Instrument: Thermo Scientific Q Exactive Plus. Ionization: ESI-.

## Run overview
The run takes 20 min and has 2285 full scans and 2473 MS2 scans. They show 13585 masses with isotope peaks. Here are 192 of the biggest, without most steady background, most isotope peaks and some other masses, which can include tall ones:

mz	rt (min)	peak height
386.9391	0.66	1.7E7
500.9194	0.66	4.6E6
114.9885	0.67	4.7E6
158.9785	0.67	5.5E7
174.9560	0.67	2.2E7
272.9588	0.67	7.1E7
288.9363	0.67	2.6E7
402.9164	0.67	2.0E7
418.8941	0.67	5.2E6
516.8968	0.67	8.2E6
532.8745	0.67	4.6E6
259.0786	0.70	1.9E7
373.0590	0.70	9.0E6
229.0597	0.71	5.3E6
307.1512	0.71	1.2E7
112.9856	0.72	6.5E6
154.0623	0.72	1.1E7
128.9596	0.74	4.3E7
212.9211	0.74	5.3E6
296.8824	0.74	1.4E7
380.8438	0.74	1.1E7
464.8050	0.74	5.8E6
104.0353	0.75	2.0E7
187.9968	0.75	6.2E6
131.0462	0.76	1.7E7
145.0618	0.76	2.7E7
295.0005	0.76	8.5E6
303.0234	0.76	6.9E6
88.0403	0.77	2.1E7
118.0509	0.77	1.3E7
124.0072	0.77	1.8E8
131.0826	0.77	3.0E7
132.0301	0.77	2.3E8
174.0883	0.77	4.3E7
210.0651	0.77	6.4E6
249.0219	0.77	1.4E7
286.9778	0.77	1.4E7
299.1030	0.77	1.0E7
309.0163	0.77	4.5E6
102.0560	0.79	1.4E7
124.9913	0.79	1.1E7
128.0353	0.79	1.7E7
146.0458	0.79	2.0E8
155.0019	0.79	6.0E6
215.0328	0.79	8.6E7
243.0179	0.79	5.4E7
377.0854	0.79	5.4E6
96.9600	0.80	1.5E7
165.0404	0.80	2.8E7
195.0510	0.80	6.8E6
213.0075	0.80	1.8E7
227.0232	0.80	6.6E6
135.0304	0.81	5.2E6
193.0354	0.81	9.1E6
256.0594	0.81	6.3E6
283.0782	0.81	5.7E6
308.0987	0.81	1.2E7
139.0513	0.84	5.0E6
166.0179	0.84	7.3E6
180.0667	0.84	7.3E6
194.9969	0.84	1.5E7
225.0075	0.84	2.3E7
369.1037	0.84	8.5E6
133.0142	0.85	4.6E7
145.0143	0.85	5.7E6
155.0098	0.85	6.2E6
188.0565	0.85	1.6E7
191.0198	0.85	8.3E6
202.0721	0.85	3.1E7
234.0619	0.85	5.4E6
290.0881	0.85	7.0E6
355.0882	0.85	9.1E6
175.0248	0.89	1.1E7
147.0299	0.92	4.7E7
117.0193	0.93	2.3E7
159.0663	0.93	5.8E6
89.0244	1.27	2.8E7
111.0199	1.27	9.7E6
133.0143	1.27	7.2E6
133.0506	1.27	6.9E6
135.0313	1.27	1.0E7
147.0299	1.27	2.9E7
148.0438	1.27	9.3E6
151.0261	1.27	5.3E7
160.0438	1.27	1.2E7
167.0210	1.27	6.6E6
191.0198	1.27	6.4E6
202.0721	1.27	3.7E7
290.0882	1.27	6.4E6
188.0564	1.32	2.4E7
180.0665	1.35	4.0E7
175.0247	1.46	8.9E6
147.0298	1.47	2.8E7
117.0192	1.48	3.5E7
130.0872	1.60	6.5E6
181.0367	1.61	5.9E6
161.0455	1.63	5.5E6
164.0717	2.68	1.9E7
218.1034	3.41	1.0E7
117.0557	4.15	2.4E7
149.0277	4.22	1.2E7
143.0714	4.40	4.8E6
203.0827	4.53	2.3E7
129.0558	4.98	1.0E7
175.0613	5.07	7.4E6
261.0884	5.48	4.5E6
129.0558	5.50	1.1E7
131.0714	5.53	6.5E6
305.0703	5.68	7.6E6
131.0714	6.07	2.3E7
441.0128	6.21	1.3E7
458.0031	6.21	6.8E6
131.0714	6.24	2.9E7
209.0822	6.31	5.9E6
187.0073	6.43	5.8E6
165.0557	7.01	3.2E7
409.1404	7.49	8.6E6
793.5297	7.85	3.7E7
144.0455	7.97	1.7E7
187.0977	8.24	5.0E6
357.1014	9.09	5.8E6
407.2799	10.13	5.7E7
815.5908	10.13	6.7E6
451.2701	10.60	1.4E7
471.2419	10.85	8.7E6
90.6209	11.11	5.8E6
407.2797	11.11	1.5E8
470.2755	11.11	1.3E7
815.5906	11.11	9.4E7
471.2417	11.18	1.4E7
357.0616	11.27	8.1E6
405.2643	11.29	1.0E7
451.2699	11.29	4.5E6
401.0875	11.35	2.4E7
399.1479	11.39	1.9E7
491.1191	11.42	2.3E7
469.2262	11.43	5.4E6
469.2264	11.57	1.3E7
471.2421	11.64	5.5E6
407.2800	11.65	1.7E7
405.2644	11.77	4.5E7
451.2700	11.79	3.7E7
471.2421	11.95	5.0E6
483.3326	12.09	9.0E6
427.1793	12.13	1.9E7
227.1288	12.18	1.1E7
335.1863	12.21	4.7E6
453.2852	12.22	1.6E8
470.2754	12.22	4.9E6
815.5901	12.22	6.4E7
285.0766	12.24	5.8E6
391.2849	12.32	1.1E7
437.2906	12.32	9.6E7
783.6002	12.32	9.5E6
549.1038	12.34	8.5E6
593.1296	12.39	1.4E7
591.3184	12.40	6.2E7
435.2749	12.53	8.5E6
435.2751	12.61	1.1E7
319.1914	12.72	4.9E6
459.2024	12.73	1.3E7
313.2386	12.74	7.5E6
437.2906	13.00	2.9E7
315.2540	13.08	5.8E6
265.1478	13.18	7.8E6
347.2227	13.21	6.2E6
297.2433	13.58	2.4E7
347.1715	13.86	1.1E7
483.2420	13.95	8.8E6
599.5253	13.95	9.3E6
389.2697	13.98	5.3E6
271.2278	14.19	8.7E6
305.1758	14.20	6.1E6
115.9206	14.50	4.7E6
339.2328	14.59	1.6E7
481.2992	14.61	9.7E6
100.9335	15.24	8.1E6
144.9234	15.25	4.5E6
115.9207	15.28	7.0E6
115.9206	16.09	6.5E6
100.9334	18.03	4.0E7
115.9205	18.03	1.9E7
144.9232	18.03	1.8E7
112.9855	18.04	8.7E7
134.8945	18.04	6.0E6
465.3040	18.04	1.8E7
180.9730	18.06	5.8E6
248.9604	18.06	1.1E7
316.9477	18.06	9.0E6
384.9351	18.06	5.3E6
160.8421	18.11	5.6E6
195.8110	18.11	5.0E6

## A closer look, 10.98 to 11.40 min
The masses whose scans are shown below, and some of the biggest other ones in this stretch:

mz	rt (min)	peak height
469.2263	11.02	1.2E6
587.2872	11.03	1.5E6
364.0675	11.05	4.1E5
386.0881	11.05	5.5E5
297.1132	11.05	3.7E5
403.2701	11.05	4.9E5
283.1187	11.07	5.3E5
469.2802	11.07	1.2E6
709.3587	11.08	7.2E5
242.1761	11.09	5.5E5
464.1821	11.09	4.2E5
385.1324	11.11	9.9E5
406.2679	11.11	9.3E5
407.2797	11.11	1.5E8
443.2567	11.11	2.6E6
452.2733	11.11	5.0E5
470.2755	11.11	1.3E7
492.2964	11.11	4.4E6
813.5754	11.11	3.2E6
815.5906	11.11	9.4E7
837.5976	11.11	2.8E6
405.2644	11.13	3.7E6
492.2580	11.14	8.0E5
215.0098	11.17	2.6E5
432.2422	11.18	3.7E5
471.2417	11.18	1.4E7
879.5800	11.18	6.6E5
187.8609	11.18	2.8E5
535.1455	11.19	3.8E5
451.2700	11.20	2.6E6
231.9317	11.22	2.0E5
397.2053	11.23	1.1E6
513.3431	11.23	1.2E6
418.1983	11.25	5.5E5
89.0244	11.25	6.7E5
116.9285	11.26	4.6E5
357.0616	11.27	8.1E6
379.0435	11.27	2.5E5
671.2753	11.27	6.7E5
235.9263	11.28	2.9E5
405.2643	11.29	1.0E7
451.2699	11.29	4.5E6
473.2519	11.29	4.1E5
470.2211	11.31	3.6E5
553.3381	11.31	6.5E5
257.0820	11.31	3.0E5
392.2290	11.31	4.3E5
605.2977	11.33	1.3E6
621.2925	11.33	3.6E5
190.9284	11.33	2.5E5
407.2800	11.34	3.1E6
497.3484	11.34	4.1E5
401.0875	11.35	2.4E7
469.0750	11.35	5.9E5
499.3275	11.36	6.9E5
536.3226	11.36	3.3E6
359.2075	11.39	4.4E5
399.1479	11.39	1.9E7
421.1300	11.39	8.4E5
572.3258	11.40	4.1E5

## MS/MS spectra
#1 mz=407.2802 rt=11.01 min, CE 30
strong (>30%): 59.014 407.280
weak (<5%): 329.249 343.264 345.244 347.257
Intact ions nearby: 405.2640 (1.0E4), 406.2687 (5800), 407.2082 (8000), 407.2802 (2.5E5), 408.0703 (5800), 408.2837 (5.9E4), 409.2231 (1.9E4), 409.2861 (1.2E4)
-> Ion formula C24H39O5-; adduct and structure open. Class: Steroids and steroid derivatives.
Fragment ions: 59.014 = C2H3O2- | 345.244 = C22H33O3- loss of C2H6O2 | 407.280 = C24H39O5- precursor

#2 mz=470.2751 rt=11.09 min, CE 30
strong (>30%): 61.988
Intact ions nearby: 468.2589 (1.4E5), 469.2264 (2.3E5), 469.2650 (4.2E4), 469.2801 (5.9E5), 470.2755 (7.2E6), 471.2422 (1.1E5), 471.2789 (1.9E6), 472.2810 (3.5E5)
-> Elutes with scan 1, and together they fit one molecule, C24H40O5, as [M-H]- there and [M+NO3]- here. That would make the ion C24H40NO8-.

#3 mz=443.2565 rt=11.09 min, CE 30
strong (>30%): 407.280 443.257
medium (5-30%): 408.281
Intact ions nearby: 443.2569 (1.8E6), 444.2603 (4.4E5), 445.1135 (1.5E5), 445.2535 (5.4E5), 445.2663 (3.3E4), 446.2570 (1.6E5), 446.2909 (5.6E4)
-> Comes out with scan 1, and the two masses fit one molecule, C24H40O5, as [M-H]- there and [M+Cl]- here. Tentatively cholic acid, CC(CCC(=O)O)C1CCC2C3C(O)CC4CC(O)CCC4(C)C3CC(O)C12C (C24H40O5, [M+Cl]-). Class: Steroids and steroid derivatives.
Fragment ions: 407.280 = C24H39O5- loss of HCl | 443.257 = C24H40ClO5- precursor
Possible structures for C24H40O5 [M+Cl]- (probability): cholic acid, CC(CCC(=O)O)C1CCC2C3C(O)CC4CC(O)CCC4(C)C3CC(O)C12C (60%) | Muricholic acid, CC(CCC(=O)O)C1CCC2C3C(O)C(O)C4CC(O)CCC4(C)C3CCC12C (8%) | 1,3,12-Trihydroxycholan-24-oic acid, CC(CCC(=O)O)C1CCC2C3CCC4CC(O)CC(O)C4(C)C3CC(O)C12C (7%) | something else (25%)

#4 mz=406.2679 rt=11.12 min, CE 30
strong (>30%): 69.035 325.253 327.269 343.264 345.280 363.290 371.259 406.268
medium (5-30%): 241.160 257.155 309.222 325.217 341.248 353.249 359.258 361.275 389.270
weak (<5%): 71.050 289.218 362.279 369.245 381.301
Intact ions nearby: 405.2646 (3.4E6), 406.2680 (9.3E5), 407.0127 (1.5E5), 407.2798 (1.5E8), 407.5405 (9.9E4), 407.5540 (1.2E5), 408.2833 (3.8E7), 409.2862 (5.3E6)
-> C24H37O5-; most likely C24H38O5 as [M-H]-. No structure assigned. Class: Steroids and steroid derivatives. The selected precursor is its M+1 isotope peak.

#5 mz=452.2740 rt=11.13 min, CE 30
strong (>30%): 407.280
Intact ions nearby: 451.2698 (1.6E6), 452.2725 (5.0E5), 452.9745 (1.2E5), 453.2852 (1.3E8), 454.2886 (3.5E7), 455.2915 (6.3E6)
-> Ion formula C25H39O7-; adduct and structure open. The selected precursor is its M+1 isotope peak.

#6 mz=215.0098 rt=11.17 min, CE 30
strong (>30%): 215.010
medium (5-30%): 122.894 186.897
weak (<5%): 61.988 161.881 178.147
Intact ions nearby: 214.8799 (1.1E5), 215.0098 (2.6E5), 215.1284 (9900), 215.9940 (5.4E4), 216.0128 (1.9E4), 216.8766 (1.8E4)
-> Reads as inorganic or metal-containing ion.

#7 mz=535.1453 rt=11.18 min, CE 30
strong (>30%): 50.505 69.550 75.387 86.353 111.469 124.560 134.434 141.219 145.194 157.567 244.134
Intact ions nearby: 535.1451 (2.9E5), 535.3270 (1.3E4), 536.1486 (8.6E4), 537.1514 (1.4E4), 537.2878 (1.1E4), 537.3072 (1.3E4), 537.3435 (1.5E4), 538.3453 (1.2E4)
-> Best ion formula, uncertain: C25H27O13-. A better scan would help confirm this. Some main peaks are unassigned, so the spectrum may be mixed.

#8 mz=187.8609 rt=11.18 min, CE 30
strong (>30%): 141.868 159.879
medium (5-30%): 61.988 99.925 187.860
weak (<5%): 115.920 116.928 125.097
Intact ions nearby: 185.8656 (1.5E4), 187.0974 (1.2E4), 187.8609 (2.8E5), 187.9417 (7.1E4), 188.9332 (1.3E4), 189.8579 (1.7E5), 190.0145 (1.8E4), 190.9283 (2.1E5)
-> Reads as inorganic or metal-containing ion.

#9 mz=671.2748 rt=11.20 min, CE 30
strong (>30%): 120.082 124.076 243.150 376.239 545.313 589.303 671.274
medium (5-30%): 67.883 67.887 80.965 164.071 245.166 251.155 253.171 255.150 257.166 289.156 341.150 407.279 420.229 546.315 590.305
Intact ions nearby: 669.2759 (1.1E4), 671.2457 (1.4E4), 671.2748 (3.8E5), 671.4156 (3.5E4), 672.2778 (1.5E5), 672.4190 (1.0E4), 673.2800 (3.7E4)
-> No confident formula. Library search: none.

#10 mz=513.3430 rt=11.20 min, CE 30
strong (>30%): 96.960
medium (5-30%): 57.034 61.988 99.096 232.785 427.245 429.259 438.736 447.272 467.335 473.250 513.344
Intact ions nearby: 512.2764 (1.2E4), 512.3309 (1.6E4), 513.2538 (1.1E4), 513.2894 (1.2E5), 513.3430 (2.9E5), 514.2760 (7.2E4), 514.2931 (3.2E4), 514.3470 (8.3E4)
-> Best ion formula, uncertain: C28H49O8-.

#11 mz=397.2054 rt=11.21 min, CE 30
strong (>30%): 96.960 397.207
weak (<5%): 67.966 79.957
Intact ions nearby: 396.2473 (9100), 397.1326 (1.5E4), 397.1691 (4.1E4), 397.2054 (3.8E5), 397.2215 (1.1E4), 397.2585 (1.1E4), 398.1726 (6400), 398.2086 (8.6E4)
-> Best ion formula, uncertain: C21H33O5S-.
Fragment ions: 96.960 = HO4S- | 397.207 = C21H33O5S- precursor

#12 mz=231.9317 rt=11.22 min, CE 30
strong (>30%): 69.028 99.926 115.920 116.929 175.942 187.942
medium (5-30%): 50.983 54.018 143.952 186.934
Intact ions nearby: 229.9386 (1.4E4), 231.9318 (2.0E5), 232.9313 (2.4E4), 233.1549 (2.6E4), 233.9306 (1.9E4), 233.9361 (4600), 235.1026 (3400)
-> Reads as inorganic or metal-containing ion.

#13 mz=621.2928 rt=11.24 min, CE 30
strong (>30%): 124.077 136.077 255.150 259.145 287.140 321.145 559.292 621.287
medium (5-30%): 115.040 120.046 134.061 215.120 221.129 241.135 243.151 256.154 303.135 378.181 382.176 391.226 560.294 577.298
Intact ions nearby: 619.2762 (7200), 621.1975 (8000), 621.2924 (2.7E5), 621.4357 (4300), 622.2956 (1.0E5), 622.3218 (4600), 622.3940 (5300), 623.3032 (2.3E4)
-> C33H41N4O8-; most likely C33H42N4O8 as [M-H]-. No structure assigned. Class: Tetrapyrroles and derivatives.
Fragment ions: 115.040 = C5H7O3- | 120.046 = C7H6NO- | 124.077 = C7H10NO- | 134.061 = C8H8NO- | 136.077 = C8H10NO- | 221.129 = C12H17N2O2- | 241.135 = C15H17N2O- | 243.151 = C15H19N2O- | 255.150 = C16H19N2O- | 259.145 = C15H19N2O2- | 287.140 = C16H19N2O3- | 303.135 = C16H19N2O4- | 321.145 = C16H21N2O5- | 378.181 = C22H24N3O3- | 382.176 = C21H24N3O4- | 559.292 = C32H39N4O5- loss of CH2O3 | 621.287 = C33H41N4O8- precursor

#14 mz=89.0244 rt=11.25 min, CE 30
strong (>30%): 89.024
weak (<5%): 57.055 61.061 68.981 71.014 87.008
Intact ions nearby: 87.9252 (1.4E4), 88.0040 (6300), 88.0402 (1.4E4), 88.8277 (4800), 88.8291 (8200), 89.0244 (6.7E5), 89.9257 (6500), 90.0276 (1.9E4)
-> Tentatively Dihydroxyacetone, O=C(CO)CO or a related isomer (C3H6O3, [M-H]-).

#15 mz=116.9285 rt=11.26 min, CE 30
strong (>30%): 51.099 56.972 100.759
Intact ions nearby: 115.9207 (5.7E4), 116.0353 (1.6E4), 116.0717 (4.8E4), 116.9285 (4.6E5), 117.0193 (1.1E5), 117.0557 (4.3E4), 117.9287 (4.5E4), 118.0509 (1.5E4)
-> Reads as inorganic or metal-containing ion. A better scan would help confirm this.

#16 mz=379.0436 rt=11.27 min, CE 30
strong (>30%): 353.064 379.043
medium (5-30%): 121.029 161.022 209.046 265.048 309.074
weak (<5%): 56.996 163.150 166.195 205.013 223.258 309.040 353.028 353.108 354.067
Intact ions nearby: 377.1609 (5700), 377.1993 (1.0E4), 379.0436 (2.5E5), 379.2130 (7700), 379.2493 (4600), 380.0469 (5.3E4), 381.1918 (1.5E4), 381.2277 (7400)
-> Ion formula C18H12NaO8-; adduct and structure open. This ion alone may not settle the call.

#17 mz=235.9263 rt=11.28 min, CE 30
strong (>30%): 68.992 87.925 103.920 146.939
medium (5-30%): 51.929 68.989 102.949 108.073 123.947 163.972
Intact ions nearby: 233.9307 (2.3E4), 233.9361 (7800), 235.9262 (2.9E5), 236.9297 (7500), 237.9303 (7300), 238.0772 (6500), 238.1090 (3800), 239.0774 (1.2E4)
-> Reads as inorganic or metal-containing ion.

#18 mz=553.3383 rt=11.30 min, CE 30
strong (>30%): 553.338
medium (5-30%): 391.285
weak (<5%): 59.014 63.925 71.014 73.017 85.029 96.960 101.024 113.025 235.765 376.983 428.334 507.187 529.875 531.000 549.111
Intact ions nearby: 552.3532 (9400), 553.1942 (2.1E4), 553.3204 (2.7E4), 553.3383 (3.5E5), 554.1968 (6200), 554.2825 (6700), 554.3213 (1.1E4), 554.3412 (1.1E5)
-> Mass differences fit C6H10O5 to 391.285. No confident formula. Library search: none.

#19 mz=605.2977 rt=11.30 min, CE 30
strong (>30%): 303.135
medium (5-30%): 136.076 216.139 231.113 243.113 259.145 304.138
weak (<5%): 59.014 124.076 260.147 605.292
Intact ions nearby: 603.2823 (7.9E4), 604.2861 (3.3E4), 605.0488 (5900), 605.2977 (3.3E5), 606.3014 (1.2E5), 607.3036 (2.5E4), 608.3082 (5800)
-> No confident formula. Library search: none.

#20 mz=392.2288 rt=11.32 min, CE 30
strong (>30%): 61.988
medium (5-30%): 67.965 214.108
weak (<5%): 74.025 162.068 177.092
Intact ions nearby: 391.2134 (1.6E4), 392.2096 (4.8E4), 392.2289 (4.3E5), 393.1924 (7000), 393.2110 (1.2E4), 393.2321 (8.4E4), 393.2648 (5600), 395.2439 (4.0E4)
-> Formula candidates: C18H34NO8-, score 0.90. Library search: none.

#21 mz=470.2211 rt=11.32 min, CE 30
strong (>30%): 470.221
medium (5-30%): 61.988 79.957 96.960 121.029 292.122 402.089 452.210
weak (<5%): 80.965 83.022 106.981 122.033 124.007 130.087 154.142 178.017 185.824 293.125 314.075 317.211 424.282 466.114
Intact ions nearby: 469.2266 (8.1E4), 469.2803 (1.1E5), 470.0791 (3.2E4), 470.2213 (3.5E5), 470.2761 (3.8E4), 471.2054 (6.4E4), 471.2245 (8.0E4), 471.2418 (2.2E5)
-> Mass differences fit H2O to 452.210. Formula candidates: C23H36NO7S-, score 0.25. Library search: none.

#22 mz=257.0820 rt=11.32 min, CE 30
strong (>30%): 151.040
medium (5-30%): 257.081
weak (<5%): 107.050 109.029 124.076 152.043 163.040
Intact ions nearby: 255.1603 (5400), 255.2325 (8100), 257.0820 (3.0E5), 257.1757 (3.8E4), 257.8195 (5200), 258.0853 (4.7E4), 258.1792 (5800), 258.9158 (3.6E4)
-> [M-H]- of C15H14O4, probably Davidigenin, O=C(CCc1ccc(O)cc1)c1ccc(O)cc1O. Class: Linear 1,3-diarylpropanoids.
Fragment ions: 151.040 = C8H7O3- (piece *CC(=O)c1ccc(O)cc1O) | 257.081 = C15H13O4- precursor
Possible structures for C15H14O4 [M-H]- (probability): Davidigenin, O=C(CCc1ccc(O)cc1)c1ccc(O)cc1O (71%) | something else (29%)

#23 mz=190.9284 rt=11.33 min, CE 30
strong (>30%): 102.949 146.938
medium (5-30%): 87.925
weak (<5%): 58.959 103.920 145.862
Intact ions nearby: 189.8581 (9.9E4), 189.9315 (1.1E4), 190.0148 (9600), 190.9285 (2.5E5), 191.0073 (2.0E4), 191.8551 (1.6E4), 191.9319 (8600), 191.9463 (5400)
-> Reads as inorganic or metal-containing ion.

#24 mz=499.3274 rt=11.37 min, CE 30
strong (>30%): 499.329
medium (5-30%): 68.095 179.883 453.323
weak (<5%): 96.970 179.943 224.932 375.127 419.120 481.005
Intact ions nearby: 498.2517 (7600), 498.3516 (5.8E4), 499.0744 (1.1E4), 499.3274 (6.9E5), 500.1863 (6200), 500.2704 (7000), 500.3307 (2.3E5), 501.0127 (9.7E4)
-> Best ion formula, uncertain: C27H47O8-.

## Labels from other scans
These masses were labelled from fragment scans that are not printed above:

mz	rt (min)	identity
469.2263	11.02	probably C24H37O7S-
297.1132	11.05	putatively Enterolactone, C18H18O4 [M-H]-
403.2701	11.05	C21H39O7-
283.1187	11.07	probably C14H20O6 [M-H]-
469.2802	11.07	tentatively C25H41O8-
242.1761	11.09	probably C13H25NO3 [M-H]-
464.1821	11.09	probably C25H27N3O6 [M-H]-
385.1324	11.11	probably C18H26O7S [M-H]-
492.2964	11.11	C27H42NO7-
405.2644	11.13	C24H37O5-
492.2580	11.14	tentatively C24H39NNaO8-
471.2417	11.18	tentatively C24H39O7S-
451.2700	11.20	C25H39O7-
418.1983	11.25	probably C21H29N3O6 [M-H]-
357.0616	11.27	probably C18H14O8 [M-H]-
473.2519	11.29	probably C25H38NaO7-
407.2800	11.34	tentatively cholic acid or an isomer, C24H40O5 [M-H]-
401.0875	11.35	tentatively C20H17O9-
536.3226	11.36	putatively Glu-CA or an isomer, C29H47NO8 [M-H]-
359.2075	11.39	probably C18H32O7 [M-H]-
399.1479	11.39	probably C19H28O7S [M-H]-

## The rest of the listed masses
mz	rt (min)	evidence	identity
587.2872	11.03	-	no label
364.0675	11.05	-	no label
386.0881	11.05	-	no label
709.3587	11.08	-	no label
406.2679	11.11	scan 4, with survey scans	probably an isotope peak of 405.2644
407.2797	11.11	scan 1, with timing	probably [M-H]- of the molecule that gives 443.2567 (tentatively cholic acid)
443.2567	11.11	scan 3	tentatively cholic acid, C24H40O5 [M+Cl]-
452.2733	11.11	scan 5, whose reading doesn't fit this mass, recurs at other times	no label (perhaps background, or a peak's tail)
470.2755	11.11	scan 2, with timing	probably [M+NO3]- of the molecule that gives 443.2567 (tentatively cholic acid)
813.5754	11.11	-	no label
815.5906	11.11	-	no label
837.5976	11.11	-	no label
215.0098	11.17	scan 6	probably an inorganic or metal-containing ion
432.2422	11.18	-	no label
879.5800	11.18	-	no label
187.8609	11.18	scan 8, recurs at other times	probably an inorganic or metal-containing ion (perhaps background, or a peak's tail)
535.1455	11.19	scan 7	tentatively C25H27O13- (the spectrum may be mixed)
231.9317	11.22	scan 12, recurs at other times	probably an inorganic or metal-containing ion (perhaps background, or a peak's tail)
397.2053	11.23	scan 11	tentatively C21H33O5S-
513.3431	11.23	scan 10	tentatively C28H49O8-
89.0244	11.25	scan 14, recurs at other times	tentatively Dihydroxyacetone or an isomer, C3H6O3 [M-H]- (perhaps background, or a peak's tail)
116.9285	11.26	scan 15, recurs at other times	probably an inorganic or metal-containing ion (perhaps background, or a peak's tail)
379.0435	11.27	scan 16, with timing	probably [M+Na-2H]- of the molecule that gives 357.0616 (C18H14O8)
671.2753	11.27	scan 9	no label
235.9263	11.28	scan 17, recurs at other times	probably an inorganic or metal-containing ion (perhaps background, or a peak's tail)
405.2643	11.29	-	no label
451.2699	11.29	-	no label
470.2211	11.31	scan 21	no label
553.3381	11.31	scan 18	no label
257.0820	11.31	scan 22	likely Davidigenin, C15H14O4 [M-H]-
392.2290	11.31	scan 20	no label
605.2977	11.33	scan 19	no label
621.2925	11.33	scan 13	probably C33H42N4O8 [M-H]-
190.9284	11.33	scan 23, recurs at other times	probably an inorganic or metal-containing ion (perhaps background, or a peak's tail)
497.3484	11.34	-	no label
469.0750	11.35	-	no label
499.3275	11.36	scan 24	tentatively C27H47O8-
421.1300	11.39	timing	probably [M+Na-2H]- of the molecule that gives 399.1479 (C19H28O7S)
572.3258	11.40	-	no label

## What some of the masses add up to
- At 11.11 min, 3 masses probably come from one molecule, tentatively cholic acid (C24H40O5): 443.2567 [M+Cl]-, 407.2797 [M-H]- and 470.2755 [M+NO3]-.
- At 11.27 min, 2 masses probably come from one molecule, C18H14O8: 357.0616 [M-H]- and 379.0435 [M+Na-2H]-.
- At 11.39 min, 2 masses probably come from one molecule, C19H28O7S: 399.1479 [M-H]- and 421.1300 [M+Na-2H]-.